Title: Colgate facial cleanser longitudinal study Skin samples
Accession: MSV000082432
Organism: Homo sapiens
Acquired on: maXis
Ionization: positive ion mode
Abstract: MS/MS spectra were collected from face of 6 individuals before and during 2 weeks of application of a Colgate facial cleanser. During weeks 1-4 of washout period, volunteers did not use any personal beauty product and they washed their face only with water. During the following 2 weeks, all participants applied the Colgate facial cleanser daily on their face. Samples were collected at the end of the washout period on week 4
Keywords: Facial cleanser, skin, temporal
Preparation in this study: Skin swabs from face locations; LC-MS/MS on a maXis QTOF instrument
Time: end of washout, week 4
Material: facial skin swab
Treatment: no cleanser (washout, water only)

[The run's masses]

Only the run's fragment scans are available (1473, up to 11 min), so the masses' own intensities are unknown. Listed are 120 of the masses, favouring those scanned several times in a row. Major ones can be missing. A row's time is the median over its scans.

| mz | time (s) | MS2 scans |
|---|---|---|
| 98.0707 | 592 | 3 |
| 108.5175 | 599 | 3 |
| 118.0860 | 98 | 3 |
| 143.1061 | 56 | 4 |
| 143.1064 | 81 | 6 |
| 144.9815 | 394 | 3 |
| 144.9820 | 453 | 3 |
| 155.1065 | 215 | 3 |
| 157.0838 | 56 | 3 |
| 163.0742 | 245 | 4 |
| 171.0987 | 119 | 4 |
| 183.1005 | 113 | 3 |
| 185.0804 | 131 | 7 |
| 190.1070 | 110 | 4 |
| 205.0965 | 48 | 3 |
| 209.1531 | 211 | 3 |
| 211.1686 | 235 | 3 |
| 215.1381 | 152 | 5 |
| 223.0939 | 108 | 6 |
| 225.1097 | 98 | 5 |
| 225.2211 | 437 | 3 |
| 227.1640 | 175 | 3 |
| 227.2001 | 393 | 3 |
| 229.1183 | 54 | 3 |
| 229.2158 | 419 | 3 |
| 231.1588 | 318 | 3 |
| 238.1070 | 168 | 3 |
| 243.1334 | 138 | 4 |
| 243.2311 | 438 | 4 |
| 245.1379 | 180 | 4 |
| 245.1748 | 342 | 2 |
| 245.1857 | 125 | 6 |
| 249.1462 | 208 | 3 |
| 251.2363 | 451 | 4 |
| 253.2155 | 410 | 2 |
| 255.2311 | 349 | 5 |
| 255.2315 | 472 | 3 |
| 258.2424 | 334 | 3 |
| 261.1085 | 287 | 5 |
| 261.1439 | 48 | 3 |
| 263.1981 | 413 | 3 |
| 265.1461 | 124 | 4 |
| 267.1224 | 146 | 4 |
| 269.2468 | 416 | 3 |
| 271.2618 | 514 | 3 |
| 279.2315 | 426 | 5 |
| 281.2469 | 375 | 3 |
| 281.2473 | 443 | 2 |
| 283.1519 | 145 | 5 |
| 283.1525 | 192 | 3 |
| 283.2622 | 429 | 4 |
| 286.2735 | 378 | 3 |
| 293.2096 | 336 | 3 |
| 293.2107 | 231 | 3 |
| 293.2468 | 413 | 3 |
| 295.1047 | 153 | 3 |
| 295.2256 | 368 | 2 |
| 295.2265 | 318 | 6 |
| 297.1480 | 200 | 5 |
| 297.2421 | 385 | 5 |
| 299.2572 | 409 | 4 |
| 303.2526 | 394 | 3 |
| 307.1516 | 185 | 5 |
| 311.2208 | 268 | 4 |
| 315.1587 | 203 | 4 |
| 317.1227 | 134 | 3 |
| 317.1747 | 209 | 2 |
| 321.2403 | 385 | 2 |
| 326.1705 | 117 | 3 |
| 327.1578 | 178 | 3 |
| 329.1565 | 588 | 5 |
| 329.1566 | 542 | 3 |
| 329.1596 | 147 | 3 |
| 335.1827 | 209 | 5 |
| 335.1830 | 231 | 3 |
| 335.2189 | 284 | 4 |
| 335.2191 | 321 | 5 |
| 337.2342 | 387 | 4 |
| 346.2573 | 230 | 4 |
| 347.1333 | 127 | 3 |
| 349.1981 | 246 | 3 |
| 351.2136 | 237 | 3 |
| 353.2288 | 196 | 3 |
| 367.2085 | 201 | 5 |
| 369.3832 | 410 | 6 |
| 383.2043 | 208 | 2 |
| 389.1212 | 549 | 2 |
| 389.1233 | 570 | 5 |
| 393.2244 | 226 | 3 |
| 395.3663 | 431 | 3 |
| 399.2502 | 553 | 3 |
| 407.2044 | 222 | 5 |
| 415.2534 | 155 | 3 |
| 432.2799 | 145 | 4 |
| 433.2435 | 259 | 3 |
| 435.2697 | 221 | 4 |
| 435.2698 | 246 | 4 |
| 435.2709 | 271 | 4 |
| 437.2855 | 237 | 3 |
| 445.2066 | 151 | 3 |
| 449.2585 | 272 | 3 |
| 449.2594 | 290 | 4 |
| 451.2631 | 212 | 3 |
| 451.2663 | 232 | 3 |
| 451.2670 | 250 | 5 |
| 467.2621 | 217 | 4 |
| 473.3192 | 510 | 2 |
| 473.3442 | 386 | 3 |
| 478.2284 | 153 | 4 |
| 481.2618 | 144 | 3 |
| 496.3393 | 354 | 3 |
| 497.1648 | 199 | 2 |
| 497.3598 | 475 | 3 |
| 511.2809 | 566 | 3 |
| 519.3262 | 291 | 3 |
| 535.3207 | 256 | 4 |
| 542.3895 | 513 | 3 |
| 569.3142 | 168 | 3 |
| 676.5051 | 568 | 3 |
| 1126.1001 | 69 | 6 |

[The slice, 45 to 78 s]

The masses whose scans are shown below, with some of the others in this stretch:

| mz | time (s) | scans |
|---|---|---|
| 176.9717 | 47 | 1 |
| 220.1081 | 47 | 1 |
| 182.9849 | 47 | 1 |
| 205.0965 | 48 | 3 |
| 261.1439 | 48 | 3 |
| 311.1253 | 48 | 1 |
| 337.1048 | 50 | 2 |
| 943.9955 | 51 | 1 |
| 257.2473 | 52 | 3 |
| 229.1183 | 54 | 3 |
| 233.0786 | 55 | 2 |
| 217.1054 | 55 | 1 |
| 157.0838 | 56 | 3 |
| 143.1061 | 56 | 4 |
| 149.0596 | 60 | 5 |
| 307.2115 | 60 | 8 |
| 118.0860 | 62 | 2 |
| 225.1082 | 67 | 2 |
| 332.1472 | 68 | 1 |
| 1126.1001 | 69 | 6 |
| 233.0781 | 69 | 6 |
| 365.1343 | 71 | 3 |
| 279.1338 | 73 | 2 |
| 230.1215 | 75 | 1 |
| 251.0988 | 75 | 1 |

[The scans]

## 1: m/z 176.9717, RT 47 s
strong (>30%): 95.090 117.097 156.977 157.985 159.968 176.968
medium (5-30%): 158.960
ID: Tentatively Medronic acid, O=P(O)(O)CP(=O)(O)O (CH6O6P2, [M+H]+).

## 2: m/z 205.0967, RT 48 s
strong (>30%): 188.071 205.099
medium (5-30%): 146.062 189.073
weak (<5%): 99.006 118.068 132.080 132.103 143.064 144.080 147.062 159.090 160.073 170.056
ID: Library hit: Tryptophan; C11H12N2O2; [M+H]+; NC(Cc1c[nH]c2ccccc12)C(=O)O. Alternative with the same formula: O=C(O)CNCc1c[nH]c2ccccc12. Belongs to Indoles and derivatives.
Peak formulas, by exact mass: 132.080 C9H10N+ | 144.080 C10H10N+ | 188.071 C11H10NO2+ | 205.099 C11H13N2O2+ precursor

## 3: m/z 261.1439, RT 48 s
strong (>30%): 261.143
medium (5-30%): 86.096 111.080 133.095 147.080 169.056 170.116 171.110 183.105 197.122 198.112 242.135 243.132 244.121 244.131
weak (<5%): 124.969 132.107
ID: Ion formula probably C11H21N2O5+.

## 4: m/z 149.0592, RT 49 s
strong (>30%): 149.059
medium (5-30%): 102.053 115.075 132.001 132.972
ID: Ion formula probably C9H9O2+.

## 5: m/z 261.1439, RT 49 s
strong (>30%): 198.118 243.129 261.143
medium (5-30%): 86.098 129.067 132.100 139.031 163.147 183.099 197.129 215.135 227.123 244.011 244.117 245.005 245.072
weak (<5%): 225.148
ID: The ion is C11H21N2O5+. A better scan would help confirm this.

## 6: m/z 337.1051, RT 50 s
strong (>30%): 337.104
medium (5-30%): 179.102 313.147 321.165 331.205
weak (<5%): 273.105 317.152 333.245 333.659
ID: Ion formula probably C18H18NaO5+. This ion alone may not settle the call.

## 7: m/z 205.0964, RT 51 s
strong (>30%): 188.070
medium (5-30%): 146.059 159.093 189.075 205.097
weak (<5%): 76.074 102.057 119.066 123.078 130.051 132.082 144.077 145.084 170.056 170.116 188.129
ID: Likely Tryptophan, NC(Cc1c[nH]c2ccccc12)C(=O)O (C11H12N2O2, [M+H]+). A better scan would help confirm this. (p = 0.71).
Peak formulas, by exact mass: 146.059 C9H8NO+ | 188.070 C11H10NO2+ | 205.097 C11H13N2O2+ precursor
Possible structures for C11H12N2O2 [M+H]+ (probability): Tryptophan, NC(Cc1c[nH]c2ccccc12)C(=O)O (71%) | none of these (29%)

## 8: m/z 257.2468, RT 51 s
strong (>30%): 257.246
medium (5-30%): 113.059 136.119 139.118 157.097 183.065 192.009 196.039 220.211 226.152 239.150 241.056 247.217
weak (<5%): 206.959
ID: Ion formula probably C16H33O2+. A better scan would help confirm this.

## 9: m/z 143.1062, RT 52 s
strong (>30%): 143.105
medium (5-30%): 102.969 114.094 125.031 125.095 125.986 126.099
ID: Likely formula C8H14O2 ([M+H]+, ion C8H15O2+).

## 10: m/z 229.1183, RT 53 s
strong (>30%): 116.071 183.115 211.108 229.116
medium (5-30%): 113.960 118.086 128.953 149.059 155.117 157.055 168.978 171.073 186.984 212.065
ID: The ion is C10H17N2O4+. A better scan would help confirm this.

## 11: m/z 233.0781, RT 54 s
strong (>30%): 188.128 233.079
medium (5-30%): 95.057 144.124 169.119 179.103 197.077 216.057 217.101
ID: Ion formula probably C11H14NaO4+. A better scan would help confirm this.

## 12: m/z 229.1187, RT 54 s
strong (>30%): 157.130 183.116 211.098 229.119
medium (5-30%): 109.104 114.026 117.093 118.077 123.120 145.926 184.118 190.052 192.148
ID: The ion is C10H17N2O4+. A better scan would help confirm this.

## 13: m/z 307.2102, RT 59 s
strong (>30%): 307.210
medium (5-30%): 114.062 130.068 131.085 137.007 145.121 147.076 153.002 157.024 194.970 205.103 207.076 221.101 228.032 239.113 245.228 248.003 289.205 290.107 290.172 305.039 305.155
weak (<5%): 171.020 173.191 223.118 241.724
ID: Low-mass fragments fit 131.085 C10H11+.

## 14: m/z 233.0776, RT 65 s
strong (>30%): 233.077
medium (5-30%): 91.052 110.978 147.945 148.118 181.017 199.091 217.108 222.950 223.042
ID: Ion formula probably C11H14NaO4+. A better scan would help confirm this.

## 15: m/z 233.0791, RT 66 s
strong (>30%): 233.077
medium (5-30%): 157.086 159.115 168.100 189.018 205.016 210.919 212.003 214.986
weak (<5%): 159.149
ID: Ion formula probably C11H14NaO4+. A better scan would help confirm this.

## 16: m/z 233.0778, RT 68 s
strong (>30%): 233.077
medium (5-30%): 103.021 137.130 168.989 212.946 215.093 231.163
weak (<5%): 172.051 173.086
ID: Ion formula probably C11H14NaO4+. A better scan would help confirm this.

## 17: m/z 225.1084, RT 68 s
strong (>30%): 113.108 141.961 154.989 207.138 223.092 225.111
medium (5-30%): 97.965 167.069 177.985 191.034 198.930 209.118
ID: Ion formula probably C10H18NaO4+. A better scan would help confirm this. Much of the strong signal is not assigned to this ion.

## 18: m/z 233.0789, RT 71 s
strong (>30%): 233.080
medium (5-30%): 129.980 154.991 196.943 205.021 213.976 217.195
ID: Ion formula probably C11H14NaO4+. A better scan would help confirm this.

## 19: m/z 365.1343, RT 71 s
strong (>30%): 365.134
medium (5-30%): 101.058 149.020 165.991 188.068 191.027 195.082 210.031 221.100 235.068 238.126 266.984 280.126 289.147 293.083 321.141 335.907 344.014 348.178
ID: Ion formula probably C20H22NaO5+. This ion alone may not settle the call.

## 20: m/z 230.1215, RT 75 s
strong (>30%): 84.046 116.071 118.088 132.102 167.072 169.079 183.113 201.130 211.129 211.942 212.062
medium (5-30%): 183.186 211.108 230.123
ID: Ion formula probably C10H17N2O4+. What was isolated is the M+1 isotope of that ion.

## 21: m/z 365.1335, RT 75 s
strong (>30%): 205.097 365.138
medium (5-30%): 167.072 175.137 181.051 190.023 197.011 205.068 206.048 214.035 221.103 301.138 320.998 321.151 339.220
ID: Ion formula probably C20H22NaO5+. This ion alone may not settle the call. Much of the strong signal is not assigned to this ion.

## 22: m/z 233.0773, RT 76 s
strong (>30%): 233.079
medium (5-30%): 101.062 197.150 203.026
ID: Ion formula probably C11H14NaO4+. A better scan would help confirm this.

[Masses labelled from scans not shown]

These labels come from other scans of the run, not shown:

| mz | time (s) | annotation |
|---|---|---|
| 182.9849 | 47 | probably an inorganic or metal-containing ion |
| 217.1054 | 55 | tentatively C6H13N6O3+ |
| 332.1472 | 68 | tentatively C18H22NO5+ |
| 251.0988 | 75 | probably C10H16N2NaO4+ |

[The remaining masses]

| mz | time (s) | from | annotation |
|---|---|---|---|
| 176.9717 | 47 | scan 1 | tentatively Medronic acid, CH6O6P2 [M+H]+ |
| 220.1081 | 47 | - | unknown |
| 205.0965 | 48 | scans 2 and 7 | putatively Tryptophan or an isomer, C11H12N2O2 [M+H]+ |
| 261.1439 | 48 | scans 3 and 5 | tentatively C11H21N2O5+ |
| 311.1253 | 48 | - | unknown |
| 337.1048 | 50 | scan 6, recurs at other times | tentatively C18H18NaO5+ (perhaps background, or a peak's tail) |
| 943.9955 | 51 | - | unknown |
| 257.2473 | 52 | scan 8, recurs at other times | tentatively C16H33O2+ (perhaps background, or a peak's tail) |
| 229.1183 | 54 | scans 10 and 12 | probably C10H17N2O4+ |
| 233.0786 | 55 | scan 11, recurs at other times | tentatively C11H14NaO4+ (perhaps background, or a peak's tail) |
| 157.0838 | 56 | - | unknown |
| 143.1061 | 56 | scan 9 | probably C8H14O2 [M+H]+ |
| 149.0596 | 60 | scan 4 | tentatively C9H9O2+ |
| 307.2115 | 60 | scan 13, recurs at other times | unknown (perhaps background, or a peak's tail) |
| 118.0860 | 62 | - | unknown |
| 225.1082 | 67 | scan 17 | tentatively C10H18NaO4+ (the spectrum may be mixed) |
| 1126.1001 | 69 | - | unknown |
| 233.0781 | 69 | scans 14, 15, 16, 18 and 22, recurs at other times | tentatively C11H14NaO4+ (perhaps background, or a peak's tail) |
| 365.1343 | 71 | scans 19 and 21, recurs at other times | tentatively C20H22NaO5+ (perhaps background, or a peak's tail) |
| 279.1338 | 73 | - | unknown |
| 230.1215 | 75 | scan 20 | perhaps an isotope peak of C10H17N2O4+ |